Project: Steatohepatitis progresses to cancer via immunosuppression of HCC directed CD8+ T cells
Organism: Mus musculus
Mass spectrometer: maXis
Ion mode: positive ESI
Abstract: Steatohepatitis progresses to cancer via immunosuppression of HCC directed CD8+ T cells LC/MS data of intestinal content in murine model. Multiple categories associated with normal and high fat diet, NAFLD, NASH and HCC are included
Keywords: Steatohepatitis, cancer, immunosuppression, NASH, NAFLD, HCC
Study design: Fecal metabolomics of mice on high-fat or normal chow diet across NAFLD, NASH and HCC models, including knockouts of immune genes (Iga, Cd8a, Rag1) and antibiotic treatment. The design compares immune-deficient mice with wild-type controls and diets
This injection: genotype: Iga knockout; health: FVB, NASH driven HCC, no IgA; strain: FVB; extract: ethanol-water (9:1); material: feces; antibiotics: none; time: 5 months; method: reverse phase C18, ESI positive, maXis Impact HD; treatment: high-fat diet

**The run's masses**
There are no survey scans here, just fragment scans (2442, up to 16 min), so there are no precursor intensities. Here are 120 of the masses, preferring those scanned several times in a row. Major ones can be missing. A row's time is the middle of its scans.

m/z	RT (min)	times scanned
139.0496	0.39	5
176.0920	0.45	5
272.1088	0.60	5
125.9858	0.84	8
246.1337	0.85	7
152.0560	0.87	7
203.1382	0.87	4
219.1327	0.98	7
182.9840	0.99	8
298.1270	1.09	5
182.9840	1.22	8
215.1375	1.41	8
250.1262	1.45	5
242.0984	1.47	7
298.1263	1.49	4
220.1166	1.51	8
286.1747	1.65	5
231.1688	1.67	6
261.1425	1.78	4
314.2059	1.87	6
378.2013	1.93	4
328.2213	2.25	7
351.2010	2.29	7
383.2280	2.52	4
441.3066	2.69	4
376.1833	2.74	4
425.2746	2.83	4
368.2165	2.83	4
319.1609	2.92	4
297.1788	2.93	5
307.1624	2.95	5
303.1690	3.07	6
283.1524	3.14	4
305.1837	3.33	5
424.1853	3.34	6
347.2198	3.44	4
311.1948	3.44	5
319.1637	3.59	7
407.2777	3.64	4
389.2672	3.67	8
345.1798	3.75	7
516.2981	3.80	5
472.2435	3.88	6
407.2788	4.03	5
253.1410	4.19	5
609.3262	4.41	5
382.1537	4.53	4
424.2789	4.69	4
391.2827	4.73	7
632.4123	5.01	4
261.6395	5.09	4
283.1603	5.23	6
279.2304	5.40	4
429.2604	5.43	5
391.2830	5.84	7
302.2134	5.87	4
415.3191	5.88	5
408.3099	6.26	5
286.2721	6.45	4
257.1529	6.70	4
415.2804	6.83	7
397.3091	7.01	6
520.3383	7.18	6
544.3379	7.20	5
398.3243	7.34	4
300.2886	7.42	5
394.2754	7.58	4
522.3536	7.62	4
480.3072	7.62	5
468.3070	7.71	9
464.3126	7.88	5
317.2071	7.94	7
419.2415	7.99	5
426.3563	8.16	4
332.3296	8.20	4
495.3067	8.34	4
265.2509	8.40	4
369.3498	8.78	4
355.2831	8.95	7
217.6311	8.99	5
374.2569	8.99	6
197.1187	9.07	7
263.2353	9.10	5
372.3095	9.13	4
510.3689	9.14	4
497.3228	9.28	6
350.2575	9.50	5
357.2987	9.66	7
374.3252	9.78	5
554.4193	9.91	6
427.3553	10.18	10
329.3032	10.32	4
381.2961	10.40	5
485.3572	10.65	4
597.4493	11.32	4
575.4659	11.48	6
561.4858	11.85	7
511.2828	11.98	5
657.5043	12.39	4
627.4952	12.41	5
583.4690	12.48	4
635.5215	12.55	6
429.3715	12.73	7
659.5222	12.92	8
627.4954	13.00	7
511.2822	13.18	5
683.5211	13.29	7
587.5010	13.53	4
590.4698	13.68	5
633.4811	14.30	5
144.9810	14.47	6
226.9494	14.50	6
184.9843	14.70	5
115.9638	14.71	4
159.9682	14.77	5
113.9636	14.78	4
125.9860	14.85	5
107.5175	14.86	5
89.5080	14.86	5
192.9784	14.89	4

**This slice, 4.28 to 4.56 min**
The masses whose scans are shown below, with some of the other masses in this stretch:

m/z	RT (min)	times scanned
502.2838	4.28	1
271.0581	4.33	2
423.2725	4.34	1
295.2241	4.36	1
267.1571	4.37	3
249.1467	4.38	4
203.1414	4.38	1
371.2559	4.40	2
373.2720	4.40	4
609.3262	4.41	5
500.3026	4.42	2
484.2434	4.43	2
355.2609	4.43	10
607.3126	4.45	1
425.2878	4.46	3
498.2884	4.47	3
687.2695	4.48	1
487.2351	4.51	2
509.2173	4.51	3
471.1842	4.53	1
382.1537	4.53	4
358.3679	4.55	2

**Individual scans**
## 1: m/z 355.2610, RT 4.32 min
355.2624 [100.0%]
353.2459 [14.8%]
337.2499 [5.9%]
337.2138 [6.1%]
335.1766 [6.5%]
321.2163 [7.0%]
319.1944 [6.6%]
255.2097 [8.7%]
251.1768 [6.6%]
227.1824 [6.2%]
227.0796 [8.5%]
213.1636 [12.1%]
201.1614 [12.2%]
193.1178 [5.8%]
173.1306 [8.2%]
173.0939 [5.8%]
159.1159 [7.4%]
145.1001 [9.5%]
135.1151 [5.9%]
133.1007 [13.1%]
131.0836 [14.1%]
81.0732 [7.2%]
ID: Best ion formula, uncertain: C24H35O2+.

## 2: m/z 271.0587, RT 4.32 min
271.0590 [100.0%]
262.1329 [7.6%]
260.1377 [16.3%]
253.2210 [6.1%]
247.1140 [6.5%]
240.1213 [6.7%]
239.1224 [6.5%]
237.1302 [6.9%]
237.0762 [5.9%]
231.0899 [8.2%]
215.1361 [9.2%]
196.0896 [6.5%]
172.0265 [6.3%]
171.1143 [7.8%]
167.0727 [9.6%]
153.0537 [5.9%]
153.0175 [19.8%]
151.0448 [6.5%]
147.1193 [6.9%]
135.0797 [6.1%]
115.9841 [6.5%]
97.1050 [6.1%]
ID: Best ion formula, uncertain: C15H11O5+.

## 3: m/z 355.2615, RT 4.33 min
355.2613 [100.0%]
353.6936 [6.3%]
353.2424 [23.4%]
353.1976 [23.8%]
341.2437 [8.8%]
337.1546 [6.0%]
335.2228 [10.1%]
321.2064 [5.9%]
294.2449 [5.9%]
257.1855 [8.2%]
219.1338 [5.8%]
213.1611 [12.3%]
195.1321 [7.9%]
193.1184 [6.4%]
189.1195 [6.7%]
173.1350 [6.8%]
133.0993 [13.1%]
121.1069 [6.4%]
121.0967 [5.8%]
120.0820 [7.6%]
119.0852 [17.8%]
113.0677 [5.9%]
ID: Fragments with one fitting formula: 119.0852 C9H11+.

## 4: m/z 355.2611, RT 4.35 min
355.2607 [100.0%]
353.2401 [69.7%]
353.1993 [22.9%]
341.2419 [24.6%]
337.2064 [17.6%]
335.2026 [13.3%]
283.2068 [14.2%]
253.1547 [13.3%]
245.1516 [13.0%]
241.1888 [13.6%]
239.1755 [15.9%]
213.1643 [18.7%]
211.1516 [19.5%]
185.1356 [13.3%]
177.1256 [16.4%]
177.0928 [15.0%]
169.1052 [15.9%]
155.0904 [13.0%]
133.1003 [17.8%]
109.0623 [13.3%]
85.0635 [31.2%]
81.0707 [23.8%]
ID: Best ion formula, uncertain: C24H35O2+. Some main peaks are unassigned, so the spectrum may be mixed.

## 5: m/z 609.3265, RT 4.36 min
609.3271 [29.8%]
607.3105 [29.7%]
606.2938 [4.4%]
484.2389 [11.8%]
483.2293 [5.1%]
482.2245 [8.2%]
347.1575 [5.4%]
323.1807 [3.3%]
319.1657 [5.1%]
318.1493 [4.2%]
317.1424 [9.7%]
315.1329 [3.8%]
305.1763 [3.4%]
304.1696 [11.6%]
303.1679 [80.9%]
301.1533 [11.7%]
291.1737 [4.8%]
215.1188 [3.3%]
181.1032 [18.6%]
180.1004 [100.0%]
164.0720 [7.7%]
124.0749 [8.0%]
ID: C33H45N4O7+; most likely C33H44N4O7 as [M+H]+. No structure assigned.

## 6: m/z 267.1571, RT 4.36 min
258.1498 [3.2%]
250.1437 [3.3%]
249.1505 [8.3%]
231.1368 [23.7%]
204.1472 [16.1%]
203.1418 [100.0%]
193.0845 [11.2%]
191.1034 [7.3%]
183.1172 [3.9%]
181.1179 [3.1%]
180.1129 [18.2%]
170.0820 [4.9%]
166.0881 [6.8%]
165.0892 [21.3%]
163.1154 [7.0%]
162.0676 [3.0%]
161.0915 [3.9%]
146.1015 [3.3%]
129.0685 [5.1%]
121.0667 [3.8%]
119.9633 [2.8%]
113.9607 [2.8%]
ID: C15H23O4+; most likely C15H22O4 as [M+H]+. No structure assigned.

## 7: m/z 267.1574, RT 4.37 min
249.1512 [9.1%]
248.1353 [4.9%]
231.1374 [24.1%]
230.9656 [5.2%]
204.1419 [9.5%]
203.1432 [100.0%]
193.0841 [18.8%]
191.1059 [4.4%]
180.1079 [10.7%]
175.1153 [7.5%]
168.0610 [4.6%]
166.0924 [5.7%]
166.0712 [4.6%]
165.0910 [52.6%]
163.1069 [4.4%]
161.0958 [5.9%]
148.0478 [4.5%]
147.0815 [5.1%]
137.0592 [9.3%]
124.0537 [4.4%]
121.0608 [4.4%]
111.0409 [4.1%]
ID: Best ion formula, uncertain: C15H23O4+. A better scan would help confirm this.

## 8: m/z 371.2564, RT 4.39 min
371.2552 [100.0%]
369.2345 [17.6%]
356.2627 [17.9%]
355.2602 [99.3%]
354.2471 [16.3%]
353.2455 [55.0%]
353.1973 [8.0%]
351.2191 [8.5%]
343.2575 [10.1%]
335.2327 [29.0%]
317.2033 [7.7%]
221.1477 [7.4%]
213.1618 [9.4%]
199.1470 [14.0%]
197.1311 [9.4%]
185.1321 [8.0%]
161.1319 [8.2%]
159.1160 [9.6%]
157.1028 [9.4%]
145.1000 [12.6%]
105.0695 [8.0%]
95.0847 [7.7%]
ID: C24H35O3+; most likely C24H38O5 as [M+H-2H2O]+. No structure assigned.

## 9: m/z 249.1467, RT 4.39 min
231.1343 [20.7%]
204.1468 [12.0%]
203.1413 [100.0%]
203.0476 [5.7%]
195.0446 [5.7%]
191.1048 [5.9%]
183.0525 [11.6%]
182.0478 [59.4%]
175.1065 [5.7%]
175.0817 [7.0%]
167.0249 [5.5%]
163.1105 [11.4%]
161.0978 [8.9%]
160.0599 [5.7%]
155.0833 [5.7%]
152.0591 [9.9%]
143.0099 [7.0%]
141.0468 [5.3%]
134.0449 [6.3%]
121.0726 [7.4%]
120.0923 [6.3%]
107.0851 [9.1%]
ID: Appears at about the same time as scan 6, and together they fit one molecule, C15H22O4, as [M+H]+ there and [M+H-H2O]+ here. The ion is then C15H21O3+.

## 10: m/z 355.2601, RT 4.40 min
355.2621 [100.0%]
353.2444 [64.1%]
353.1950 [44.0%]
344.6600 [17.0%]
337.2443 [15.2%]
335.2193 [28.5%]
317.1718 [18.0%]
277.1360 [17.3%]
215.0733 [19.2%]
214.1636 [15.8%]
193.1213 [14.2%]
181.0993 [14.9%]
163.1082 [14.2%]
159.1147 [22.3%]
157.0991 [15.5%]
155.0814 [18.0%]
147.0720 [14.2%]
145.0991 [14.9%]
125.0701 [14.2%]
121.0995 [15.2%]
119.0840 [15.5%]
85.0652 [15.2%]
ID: The ion is C24H35O2+. A better scan would help confirm this.

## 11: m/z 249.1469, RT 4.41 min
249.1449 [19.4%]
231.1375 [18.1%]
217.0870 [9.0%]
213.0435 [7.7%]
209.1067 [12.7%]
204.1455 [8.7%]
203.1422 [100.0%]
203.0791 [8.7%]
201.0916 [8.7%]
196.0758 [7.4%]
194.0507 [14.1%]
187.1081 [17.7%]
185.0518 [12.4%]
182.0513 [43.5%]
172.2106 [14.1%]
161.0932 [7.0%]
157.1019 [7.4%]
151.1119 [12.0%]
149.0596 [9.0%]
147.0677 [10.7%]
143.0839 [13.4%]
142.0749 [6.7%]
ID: Elutes with scan 6, and the two masses fit one molecule, C15H22O4, as [M+H]+ there and [M+H-H2O]+ here. The ion is then C15H21O3+.

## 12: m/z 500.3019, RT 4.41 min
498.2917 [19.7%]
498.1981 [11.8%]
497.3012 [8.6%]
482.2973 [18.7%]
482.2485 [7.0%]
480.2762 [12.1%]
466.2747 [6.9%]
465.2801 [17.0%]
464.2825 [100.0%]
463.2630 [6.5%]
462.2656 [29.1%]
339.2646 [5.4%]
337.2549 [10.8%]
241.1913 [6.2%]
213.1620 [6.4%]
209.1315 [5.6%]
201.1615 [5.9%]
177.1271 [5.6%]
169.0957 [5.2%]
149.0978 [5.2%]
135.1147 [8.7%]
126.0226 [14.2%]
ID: The ion is C26H46NO6S+.
Structure candidates for C26H45NO6S [M+H]+, most likely first: Taurodeoxycholic acid, CC(CCC(=O)NCCS(=O)(=O)O)C1CCC2C3CCC4CC(O)CCC4(C)C3CC(O)C12C: 26%; Taurochenodeoxycholic acid, CC(CCC(=O)NCCS(=O)(=O)O)C1CCC2C3C(O)CC4CC(O)CCC4(C)C3CCC12C: 5%; CC(CCC(=O)NCCS(=O)(=O)O)C1CCC2C1C(C)CC1C2C(O)CC2CC(O)CCC21C: 4%; something else: 65%

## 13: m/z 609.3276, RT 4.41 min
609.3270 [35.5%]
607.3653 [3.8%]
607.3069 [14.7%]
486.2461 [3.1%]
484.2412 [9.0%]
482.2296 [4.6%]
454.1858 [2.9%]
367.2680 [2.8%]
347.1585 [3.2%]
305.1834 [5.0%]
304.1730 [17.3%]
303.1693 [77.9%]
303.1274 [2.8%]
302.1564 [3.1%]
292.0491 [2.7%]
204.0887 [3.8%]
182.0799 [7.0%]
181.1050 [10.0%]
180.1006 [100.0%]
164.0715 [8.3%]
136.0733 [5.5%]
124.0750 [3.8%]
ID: Peaks explained: 303.1693 C17H23N2O3+, 180.1006 C10H14NO2+. C33H45N4O7+; most likely C33H44N4O7 as [M+H]+. No structure assigned.

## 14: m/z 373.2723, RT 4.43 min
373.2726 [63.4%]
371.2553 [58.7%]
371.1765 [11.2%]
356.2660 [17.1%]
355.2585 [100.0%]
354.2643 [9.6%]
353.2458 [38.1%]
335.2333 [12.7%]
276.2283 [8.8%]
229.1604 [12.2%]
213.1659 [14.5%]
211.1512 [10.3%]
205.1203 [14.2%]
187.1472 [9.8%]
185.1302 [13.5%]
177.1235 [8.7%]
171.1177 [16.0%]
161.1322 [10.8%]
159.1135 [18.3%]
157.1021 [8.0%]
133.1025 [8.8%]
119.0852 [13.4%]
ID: The ion is C24H37O3+.

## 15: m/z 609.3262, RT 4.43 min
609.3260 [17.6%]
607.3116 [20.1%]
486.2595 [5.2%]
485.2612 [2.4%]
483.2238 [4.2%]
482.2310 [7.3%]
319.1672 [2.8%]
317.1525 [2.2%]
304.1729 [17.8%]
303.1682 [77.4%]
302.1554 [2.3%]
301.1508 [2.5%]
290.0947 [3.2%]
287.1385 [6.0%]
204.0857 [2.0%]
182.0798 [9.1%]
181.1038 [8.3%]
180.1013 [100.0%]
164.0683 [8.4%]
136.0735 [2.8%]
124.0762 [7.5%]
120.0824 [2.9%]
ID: C33H45N4O7+; most likely C33H44N4O7 as [M+H]+. No structure assigned.

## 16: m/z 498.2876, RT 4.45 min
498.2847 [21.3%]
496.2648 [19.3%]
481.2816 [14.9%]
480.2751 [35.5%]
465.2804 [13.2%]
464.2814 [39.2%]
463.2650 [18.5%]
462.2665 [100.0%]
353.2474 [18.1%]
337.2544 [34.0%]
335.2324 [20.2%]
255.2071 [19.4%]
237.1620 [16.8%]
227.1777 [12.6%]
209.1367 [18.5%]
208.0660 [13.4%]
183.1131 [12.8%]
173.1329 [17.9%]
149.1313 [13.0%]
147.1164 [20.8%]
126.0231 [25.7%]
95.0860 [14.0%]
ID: The ion is C26H44NO6S+.

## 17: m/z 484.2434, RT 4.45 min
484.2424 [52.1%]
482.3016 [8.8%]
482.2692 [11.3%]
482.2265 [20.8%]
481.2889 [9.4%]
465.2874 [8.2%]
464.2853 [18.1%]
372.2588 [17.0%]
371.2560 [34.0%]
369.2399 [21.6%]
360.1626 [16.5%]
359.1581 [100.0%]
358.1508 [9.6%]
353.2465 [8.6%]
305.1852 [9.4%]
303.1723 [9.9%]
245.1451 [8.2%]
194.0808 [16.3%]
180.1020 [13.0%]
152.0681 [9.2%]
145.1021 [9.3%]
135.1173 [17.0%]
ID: C26H34N3O6+; most likely C26H33N3O6 as [M+H]+. No structure assigned. A better scan would help confirm this.

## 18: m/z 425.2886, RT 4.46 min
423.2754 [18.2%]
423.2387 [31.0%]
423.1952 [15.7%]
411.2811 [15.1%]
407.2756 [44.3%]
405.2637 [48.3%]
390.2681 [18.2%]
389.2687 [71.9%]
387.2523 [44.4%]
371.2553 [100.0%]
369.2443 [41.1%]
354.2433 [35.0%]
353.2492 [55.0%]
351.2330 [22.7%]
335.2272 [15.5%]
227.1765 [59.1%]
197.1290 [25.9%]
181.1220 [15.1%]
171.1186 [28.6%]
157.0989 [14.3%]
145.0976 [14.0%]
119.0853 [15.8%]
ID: Best ion formula, uncertain: C24H41O6+.

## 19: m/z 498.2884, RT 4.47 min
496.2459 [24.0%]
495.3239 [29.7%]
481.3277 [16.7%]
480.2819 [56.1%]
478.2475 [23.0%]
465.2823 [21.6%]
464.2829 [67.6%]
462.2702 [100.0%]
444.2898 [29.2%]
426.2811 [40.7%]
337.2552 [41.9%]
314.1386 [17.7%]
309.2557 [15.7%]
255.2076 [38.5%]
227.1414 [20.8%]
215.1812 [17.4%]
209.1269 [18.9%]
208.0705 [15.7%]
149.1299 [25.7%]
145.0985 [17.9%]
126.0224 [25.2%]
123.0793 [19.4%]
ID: The ion is C26H44NO6S+. A better scan would help confirm this.

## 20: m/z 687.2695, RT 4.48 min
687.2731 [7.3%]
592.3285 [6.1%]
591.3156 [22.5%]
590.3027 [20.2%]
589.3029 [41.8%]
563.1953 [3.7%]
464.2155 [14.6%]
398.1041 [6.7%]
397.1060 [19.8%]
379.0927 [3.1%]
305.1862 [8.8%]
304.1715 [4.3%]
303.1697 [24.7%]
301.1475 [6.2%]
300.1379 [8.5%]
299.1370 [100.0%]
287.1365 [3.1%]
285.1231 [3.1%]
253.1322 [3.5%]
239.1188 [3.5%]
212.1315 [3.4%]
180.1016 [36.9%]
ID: Unassigned.

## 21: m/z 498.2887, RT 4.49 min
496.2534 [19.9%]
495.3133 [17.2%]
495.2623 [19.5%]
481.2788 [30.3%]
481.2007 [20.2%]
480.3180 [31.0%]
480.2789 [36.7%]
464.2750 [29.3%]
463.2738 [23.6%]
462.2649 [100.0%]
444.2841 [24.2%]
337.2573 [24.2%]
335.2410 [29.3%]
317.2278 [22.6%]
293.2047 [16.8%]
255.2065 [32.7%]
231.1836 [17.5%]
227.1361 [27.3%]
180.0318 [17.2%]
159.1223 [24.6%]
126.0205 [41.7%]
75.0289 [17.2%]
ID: Best ion formula, uncertain: C26H44NO6S+.

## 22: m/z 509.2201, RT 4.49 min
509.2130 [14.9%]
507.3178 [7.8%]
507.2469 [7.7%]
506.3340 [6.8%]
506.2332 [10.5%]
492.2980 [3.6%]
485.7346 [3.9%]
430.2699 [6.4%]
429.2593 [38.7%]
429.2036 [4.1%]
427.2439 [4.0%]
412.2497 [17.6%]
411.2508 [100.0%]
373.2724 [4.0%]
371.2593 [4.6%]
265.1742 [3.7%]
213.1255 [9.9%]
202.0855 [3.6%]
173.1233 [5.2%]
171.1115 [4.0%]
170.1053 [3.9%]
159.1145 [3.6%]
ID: C24H38NaO8S+; most likely C24H38O8S as [M+Na]+. No structure assigned. A better scan would help confirm this.

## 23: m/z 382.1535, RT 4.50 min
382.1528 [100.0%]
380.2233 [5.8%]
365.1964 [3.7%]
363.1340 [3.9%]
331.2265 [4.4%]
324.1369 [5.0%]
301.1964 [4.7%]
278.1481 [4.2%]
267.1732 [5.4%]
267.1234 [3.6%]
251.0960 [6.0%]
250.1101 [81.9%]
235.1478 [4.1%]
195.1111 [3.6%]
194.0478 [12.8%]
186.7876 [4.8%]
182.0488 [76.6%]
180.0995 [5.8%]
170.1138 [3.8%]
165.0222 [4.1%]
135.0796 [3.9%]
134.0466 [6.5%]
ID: C16H24N5O4S+; most likely C16H23N5O4S as [M+H]+. No structure assigned.
Structure candidates for C16H23N5O4S [M+H]+, most likely first: CSc1nc(NCC=C(C)C)c2ncn(C3OC(CO)C(O)C3O)c2n1: 43%; C=C(C)CCNc1nc(SC)nc2c1ncn2C1OC(CO)C(O)C1O: 6%; CSc1nc2c(NCC=C(C)C)ncnc2n1C1OC(CO)C(O)C1O: 5%; CSc1nc(NC=CC(C)C)c2ncn(C3OC(CO)C(O)C3O)c2n1: 3%; something else: 43%

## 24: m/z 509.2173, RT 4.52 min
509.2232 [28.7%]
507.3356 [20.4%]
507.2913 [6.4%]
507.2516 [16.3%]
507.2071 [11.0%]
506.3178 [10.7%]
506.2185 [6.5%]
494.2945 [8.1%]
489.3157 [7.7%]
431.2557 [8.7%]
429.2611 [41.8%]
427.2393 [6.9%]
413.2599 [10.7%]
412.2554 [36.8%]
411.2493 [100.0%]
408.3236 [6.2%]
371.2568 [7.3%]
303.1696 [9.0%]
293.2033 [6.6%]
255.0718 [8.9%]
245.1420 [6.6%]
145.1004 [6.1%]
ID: C24H38NaO8S+; most likely C24H38O8S as [M+Na]+. No structure assigned.
Structure candidates for C24H38O8S [M+Na]+, most likely first: CC(CCC(=O)O)C1CCC2C3C(OS(=O)(=O)O)CC4CC(=O)CCC4(C)C3CC(O)C12C: 5%; CC(CCC(=O)O)C1CCC2C3C(O)CC4CC(OS(=O)(=O)O)CCC4(C)C3CC(=O)C12C (in silico): 5%; CC(CCC(=O)O)C1CCC2C3C(=O)CC4CC(OS(=O)(=O)O)CCC4(C)C3CC(O)C12C (in silico): 5%; something else: 85%

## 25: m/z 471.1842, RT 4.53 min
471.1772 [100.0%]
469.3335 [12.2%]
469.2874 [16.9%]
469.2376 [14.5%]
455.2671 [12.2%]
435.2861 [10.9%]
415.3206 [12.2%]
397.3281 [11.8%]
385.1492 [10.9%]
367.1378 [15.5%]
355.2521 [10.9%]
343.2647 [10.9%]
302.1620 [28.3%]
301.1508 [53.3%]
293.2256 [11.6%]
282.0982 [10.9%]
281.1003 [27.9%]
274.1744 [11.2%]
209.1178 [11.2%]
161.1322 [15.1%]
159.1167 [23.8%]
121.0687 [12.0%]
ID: Fragments with one fitting formula: 161.1322 C12H17+, 159.1167 C12H15+.

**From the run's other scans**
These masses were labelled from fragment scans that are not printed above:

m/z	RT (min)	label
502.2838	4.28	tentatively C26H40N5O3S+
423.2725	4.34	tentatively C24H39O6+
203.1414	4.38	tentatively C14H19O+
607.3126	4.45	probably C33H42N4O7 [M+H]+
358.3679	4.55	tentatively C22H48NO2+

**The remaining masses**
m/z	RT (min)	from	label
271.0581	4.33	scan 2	tentatively C15H11O5+
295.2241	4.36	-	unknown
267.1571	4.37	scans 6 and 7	probably C15H22O4 [M+H]+
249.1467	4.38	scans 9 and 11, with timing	probably [M+H-H2O]+ of the molecule that gives 267.1571 (C15H22O4)
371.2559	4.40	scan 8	probably C24H38O5 [M+H-2H2O]+
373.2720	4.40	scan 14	probably C24H37O3+
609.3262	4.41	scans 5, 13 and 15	probably C33H44N4O7 [M+H]+
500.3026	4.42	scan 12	C26H46NO6S+
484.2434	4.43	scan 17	probably C26H33N3O6 [M+H]+
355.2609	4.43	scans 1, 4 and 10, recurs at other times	tentatively C24H35O2+ (perhaps background, or a peak's tail)
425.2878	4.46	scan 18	tentatively C24H41O6+
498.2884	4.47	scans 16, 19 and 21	C26H44NO6S+
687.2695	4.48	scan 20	unknown
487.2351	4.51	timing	probably [M+H]+ of the molecule that gives 509.2173 (C24H38O8S)
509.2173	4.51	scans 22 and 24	probably C24H38O8S [M+Na]+
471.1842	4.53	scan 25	unknown
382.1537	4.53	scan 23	probably C16H23N5O4S [M+H]+

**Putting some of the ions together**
- At 4.37 min, 2 masses probably come from one molecule, C15H22O4: 267.1571 [M+H]+ and 249.1467 [M+H-H2O]+.
- At 4.51 min, 2 masses probably come from one molecule, C24H38O8S: 509.2173 [M+Na]+ and 487.2351 [M+H]+.